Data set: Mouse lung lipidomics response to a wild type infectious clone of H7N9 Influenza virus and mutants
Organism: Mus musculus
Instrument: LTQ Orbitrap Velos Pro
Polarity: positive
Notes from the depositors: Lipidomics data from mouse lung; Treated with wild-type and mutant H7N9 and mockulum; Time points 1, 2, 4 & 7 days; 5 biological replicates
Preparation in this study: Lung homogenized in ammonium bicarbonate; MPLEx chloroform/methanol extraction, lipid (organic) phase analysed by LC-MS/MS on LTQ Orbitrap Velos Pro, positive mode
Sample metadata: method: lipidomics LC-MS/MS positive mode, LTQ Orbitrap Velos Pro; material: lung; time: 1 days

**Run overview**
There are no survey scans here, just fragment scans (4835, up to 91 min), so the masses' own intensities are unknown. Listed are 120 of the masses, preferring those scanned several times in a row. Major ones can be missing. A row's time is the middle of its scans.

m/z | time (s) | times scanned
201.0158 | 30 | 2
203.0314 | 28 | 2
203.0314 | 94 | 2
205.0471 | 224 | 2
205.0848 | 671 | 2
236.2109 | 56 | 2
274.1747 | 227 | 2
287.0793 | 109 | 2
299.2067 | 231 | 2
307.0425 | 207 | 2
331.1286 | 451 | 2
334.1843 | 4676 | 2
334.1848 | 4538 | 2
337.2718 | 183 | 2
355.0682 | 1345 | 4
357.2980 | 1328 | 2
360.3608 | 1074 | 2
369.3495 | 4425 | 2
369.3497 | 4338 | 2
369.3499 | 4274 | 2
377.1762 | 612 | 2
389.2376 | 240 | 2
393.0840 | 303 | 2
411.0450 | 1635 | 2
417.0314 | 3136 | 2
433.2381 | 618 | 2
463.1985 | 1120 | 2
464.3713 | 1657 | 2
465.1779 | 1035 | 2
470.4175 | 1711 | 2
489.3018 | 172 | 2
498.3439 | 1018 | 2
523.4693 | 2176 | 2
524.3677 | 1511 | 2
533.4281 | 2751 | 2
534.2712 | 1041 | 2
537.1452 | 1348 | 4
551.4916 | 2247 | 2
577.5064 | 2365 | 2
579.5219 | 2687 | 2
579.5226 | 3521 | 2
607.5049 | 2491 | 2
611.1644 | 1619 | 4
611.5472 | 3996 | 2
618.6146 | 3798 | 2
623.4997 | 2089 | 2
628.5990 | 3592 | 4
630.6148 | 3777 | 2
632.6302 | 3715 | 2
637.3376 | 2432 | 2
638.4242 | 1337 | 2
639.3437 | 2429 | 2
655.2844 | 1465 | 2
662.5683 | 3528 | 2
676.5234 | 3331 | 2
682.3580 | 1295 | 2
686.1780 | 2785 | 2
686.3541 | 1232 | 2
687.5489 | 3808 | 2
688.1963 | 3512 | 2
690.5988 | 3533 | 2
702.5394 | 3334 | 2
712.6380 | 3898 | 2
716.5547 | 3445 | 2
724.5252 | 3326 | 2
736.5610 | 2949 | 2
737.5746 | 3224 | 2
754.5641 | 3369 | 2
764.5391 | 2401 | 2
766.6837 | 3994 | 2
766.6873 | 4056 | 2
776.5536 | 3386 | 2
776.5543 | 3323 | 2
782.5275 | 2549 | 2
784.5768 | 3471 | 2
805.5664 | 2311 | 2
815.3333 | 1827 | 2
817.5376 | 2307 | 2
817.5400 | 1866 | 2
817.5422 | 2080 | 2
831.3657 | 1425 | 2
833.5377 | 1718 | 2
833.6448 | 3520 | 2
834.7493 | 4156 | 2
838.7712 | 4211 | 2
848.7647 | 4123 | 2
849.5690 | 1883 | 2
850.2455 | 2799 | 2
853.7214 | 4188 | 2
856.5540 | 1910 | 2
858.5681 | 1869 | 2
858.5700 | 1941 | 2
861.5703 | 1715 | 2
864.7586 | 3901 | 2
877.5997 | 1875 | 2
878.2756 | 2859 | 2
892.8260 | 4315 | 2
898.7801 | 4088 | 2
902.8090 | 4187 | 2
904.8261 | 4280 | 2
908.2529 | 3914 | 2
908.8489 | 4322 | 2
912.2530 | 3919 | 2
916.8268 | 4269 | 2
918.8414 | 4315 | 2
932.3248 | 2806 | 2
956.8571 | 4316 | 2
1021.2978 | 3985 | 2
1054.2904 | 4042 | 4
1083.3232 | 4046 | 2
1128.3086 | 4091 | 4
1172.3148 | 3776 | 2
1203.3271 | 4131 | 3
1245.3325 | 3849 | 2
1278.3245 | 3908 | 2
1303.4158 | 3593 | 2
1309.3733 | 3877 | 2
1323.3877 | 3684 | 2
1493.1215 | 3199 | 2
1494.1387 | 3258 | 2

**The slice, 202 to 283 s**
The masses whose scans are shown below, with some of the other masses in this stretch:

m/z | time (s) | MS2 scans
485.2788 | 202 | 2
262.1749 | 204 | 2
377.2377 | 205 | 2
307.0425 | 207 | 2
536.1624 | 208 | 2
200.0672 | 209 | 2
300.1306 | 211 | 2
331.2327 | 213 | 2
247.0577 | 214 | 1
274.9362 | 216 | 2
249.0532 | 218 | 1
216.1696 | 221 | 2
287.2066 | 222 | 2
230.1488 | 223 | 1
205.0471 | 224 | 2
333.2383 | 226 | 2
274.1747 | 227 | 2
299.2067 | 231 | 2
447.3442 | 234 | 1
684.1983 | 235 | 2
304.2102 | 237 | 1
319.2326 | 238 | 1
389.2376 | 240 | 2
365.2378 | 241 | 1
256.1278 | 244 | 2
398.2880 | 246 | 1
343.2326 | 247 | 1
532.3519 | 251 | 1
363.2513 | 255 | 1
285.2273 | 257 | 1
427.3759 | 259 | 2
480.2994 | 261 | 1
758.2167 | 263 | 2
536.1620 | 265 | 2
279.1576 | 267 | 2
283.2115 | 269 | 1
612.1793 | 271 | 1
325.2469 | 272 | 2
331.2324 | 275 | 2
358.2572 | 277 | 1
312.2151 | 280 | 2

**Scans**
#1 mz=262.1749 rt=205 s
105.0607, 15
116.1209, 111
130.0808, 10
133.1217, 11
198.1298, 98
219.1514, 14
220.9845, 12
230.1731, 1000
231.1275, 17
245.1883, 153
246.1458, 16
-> Best ion formula, uncertain: C11H24N3O4+. This scan alone may not settle the call. Some main peaks are unassigned, so the spectrum may be mixed.

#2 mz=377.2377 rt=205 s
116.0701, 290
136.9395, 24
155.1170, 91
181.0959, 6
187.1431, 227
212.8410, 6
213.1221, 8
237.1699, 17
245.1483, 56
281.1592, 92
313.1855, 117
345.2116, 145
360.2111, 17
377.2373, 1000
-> Tentatively COC(=O)NCCCNCCCCN(CCCNC(=O)OC)C(=O)OC (C16H32N4O6, [M+H]+).
Annotated peaks:
  116.0701 = C5H10NO2+
  155.1170 = C8H15N2O+
  187.1431 = C9H19N2O2+
  245.1483 = C11H21N2O4+
  281.1592 = C13H21N4O3+
  313.1855 = C14H25N4O4+
  345.2116 = C15H29N4O5+
  360.2111 = C16H30N3O6+
  377.2373 = precursor
Possible structures for C16H32N4O6 [M+H]+ (probability):
  70% COC(=O)NCCCNCCCCN(CCCNC(=O)OC)C(=O)OC
  30% none of these

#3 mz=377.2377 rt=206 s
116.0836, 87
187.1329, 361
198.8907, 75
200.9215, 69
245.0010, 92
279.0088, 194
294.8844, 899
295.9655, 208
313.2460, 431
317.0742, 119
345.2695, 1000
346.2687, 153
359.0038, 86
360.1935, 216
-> Best ion formula, uncertain: C16H33N4O6+. This scan alone may not settle the call. Some main peaks are unassigned, so the spectrum may be mixed.

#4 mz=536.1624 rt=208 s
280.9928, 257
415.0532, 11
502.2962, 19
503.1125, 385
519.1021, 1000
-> Reads as siloxane background ion. This scan alone may not settle the call.

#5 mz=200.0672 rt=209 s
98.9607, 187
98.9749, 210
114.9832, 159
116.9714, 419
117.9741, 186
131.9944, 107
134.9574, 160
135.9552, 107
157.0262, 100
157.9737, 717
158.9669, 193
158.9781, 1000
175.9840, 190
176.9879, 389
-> Unknown.

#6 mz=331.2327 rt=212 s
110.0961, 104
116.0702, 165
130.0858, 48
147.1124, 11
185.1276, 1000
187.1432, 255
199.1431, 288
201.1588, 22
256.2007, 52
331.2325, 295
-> Low-mass fragments fit 116.0702 C5H10NO2+, 110.0961 C7H12N+. Candidate ion formulas, none certain: C15H31N4O4+, score 0.20.

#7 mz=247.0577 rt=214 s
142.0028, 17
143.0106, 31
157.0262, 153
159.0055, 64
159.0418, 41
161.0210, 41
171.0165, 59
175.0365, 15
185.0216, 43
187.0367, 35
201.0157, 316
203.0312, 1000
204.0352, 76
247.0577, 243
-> Losses from the precursor: C2H6O to 201.0157. Candidate ion formulas, none certain: C7H12N4O4P+, score 0.60. If right, neutral C7H11N4O4P, [M+H]+. If C7H12N4O4P+: peaks explained: 203.0312 C5H8N4O3P+, 201.0157 C5H6N4O3P+.

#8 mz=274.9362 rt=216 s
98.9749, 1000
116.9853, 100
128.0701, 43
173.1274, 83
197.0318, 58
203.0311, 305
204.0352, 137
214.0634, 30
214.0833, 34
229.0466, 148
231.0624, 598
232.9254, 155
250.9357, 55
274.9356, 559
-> Reads as inorganic or metal-containing ion.

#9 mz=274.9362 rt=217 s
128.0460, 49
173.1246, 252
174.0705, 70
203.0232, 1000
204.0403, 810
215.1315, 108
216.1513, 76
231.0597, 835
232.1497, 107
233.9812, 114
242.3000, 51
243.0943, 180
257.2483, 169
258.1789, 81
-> Reads as inorganic or metal-containing ion. This scan alone may not settle the call.

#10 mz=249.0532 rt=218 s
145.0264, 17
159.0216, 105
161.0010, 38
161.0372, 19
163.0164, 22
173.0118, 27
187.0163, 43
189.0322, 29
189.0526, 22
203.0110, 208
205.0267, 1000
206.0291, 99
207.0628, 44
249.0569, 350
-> Losses from the precursor: C2H6O to 203.0110. Candidate ion formulas, none certain: C16H9O3+, score 0.88.

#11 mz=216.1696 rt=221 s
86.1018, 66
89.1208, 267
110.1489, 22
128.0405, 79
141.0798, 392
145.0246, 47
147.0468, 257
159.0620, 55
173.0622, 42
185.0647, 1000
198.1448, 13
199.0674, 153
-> Composition C10H22N3O2+; not identified further. This scan alone may not settle the call. Some main peaks are unassigned, so the spectrum may be mixed.

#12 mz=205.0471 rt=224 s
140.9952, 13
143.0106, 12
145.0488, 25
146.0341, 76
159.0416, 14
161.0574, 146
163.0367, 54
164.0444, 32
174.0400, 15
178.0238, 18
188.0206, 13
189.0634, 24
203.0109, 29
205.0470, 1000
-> Losses from the precursor: C2H2O to 163.0367, CO2 to 161.0574. Candidate ion formulas, none certain: C5H10N4O3P+, score 0.37.

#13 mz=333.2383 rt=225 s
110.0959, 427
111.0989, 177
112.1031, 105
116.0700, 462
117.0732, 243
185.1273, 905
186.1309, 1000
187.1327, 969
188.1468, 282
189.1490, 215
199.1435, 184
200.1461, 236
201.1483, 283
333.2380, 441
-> Low-mass fragments fit 116.0700 C5H10NO2+, 110.0959 C7H12N+.

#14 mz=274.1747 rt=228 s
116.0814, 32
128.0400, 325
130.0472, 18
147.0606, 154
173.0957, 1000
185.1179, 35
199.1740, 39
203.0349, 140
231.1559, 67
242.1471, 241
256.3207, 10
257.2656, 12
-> Best ion formula, uncertain: C12H24N3O4+. This scan alone may not settle the call.

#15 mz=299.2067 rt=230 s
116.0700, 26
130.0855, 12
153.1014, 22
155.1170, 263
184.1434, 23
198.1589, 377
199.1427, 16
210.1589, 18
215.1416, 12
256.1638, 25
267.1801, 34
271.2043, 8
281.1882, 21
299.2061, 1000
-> Low-mass fragments fit 155.1170 C8H15N2O+, 153.1014 C8H13N2O+, 116.0700 C5H10NO2+. Candidate ion formulas, none certain: C14H27N4O3+, score 0.12.

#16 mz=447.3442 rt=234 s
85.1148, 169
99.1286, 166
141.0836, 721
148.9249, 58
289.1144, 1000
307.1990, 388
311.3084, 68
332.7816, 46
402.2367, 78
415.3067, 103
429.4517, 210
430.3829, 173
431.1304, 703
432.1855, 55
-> Best ion formula, uncertain: C28H47O4+. This scan alone may not settle the call. Some main peaks are unassigned, so the spectrum may be mixed.

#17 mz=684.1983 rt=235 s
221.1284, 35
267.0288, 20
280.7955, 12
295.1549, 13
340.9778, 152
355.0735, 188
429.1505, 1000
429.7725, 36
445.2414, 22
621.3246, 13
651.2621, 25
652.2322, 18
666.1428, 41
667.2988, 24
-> Reads as siloxane background ion. This scan alone may not settle the call.

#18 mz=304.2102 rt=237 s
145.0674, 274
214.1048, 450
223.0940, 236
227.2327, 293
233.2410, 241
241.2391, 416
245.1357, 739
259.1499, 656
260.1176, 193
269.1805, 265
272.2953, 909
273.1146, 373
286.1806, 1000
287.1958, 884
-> Composition C15H30NO5+; not identified further. This scan alone may not settle the call. Some main peaks are unassigned, so the spectrum may be mixed.

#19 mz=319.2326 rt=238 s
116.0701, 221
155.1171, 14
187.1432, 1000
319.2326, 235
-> C14H31N4O4+; most likely C14H30N4O4 as [M+H]+. No structure assigned.
Annotated peaks:
  116.0701 = C5H10NO2+
  187.1432 = C9H19N2O2+
  319.2326 = precursor
Possible structures for C14H30N4O4 [M+H]+ (probability):
  20% COC(=O)NCCCNCCCCNCCCNC(=O)OC (in silico)
  80% none of these

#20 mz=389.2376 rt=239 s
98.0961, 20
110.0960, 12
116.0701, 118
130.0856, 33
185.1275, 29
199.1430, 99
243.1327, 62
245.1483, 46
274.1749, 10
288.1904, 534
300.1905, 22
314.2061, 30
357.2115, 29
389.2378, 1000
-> Low-mass fragments fit 130.0856 C6H12NO2+, 116.0701 C5H10NO2+. Candidate ion formulas, none certain: C17H33N4O6+, score 0.26.

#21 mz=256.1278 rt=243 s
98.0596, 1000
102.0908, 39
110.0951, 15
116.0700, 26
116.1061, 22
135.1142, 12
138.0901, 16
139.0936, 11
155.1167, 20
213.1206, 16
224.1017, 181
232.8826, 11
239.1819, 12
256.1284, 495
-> Losses from the precursor: CH4O to 224.1017. Candidate ion formulas, none certain: C11H18N3O4+, score 0.89. If right, neutral C11H17N3O4, [M+H]+. If C11H18N3O4+: peaks explained: 224.1017 C10H14N3O3+, 98.0596 C5H8NO+.

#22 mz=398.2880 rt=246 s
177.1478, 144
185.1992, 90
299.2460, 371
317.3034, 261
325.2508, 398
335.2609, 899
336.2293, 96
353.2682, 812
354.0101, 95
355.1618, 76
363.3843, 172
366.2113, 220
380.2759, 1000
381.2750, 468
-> Best ion formula, uncertain: C22H40NO5+.

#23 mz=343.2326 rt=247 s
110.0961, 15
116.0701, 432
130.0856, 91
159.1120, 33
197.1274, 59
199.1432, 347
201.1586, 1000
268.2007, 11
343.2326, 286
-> Low-mass fragments fit 130.0856 C6H12NO2+, 116.0701 C5H10NO2+. Candidate ion formulas, none certain: C16H31N4O4+, score 0.19.

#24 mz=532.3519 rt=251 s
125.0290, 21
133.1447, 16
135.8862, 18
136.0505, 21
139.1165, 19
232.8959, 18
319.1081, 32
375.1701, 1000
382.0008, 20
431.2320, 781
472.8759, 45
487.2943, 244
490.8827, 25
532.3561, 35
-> Losses from the precursor: C2H7N to 487.2943. Candidate ion formulas, none certain: C31H51NO4P+, score 0.35.

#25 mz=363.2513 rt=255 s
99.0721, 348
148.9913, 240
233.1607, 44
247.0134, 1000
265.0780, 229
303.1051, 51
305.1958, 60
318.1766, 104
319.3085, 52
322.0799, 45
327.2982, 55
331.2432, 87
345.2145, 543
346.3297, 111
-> Best ion formula, uncertain: C22H35O4+. This scan alone may not settle the call. Some main peaks are unassigned, so the spectrum may be mixed.

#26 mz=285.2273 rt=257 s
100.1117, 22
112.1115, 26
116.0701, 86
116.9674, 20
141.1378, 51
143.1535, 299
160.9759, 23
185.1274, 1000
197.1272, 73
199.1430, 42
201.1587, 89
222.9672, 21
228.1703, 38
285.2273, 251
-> Low-mass fragments fit 143.1535 C8H19N2+, 141.1378 C8H17N2+, 116.0701 C5H10NO2+. Candidate ion formulas, none certain: C14H29N4O2+, score 0.23.

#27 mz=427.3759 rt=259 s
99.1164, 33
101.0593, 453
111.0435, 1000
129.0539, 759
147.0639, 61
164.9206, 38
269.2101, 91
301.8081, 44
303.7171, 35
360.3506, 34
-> C26H51O4+; most likely C26H50O4 as [M+H]+. No structure assigned.
Annotated peaks:
  101.0593 = C5H9O2+
  111.0435 = C6H7O2+
  129.0539 = C6H9O3+
  147.0639 = C6H11O4+
  269.2101 = C16H29O3+
Possible structures for C26H50O4 [M+H]+ (probability):
  21% bis(8-methylnonyl) hexanedioate, CC(C)CCCCCCCOC(=O)CCCCC(=O)OCCCCCCCC(C)C
  8% didecyl hexanedioate, CCCCCCCCCCOC(=O)CCCCC(=O)OCCCCCCCCCC
  3% bis(5-methyl-2-propan-2-ylhexyl) hexanedioate, CC(C)CCC(COC(=O)CCCCC(=O)OCC(CCC(C)C)C(C)C)C(C)C
  68% none of these

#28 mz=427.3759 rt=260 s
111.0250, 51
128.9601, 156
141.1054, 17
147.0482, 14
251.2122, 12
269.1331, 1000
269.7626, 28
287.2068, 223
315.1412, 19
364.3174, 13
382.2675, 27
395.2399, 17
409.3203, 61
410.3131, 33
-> Composition C26H51O4+; not identified further. This scan alone may not settle the call. Some main peaks are unassigned, so the spectrum may be mixed.

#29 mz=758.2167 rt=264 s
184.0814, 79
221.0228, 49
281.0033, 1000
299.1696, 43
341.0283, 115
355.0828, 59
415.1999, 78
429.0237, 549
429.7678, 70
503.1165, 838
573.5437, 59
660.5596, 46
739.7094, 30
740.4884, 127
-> Reads as siloxane background ion. This scan alone may not settle the call.

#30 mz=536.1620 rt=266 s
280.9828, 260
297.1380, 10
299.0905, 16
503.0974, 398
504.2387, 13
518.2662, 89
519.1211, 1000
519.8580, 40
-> Reads as siloxane background ion. This scan alone may not settle the call.

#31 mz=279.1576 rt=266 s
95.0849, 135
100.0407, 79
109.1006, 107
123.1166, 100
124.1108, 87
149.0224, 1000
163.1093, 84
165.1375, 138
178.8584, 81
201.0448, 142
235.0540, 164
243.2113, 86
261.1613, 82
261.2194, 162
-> C16H23O4+; most likely C16H22O4 as [M+H]+. No structure assigned. Likely class: Benzene and substituted derivatives.
Annotated peaks:
  95.0849 = C7H11+
  109.1006 = C8H13+
  123.1166 = C9H15+
  149.0224 = C8H5O3+
Possible structures for C16H22O4 [M+H]+ (probability):
  11% Dibutyl phthalate, CCCCOC(=O)c1ccccc1C(=O)OCCCC
  3% Diisobutyl phthalate, CC(C)COC(=O)c1ccccc1C(=O)OCC(C)C
  3% Octyl hydrogen phthalate, CCCCCCCCOC(=O)c1ccccc1C(=O)O
  83% none of these

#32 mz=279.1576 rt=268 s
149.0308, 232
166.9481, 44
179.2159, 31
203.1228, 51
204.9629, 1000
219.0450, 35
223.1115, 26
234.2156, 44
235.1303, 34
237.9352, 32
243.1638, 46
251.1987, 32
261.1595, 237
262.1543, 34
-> Composition C16H23O4+; not identified further. This scan alone may not settle the call. Some main peaks are unassigned, so the spectrum may be mixed.

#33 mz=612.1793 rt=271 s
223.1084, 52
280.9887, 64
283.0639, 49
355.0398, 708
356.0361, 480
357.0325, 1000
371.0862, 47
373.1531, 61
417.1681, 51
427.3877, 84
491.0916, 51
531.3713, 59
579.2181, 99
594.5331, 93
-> Candidate ion formulas, none certain: C29H30N3O12+, score 0.09.

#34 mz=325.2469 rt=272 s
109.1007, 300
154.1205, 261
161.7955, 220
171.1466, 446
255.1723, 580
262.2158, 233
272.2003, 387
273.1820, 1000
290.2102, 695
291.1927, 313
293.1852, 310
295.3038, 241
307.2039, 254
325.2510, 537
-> Losses from the precursor: H2O + NH3 to 290.2102. Low-mass fragments fit 109.1007 C8H13+.

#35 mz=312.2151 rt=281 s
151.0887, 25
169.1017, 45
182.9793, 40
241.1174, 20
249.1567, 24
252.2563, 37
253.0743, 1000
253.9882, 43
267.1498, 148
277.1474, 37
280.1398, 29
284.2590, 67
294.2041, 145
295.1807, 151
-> Best ion formula, uncertain: C17H30NO4+. Some main peaks are unassigned, so the spectrum may be mixed.

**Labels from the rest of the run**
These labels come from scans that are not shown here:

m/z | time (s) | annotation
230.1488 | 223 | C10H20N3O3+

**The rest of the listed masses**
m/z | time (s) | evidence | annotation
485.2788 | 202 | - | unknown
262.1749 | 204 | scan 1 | tentatively C11H24N3O4+ (the spectrum may be mixed)
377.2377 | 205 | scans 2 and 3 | tentatively COC(=O)NCCCNCCCCN(CCCNC(=O)OC)C(=O)OC, C16H32N4O6 [M+H]+
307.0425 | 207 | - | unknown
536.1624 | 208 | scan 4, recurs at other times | probably a siloxane background ion (perhaps background, or a peak's tail)
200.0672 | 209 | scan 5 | unknown
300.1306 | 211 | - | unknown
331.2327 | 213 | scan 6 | unknown
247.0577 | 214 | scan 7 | unknown
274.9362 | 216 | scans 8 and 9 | probably an inorganic or metal-containing ion
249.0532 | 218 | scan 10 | unknown
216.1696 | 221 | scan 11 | probably C10H22N3O2+ (the spectrum may be mixed)
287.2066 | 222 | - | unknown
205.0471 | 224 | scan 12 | unknown
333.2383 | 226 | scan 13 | unknown
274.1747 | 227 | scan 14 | tentatively C12H24N3O4+
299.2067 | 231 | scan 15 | unknown
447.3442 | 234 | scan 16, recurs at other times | tentatively C28H47O4+ (the spectrum may be mixed) (perhaps background, or a peak's tail)
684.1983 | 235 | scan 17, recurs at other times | probably a siloxane background ion (perhaps background, or a peak's tail)
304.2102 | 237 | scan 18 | probably C15H30NO5+ (the spectrum may be mixed)
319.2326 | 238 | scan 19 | probably C14H30N4O4 [M+H]+
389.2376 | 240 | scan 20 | unknown
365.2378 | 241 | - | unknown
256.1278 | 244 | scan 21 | unknown
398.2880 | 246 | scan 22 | tentatively C22H40NO5+
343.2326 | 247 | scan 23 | unknown
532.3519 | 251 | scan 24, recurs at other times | unknown (perhaps background, or a peak's tail)
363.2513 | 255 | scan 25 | tentatively C22H35O4+ (the spectrum may be mixed)
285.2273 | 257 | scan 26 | unknown
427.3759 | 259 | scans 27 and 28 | probably C26H50O4 [M+H]+
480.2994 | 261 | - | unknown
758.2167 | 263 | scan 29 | probably a siloxane background ion
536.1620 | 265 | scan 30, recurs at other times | probably a siloxane background ion (perhaps background, or a peak's tail)
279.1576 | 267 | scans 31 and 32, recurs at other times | probably C16H22O4 [M+H]+ (perhaps background, or a peak's tail)
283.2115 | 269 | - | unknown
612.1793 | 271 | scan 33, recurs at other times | unknown (perhaps background, or a peak's tail)
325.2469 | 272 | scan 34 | unknown
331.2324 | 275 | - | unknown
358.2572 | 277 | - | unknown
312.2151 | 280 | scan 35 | tentatively C17H30NO4+ (the spectrum may be mixed)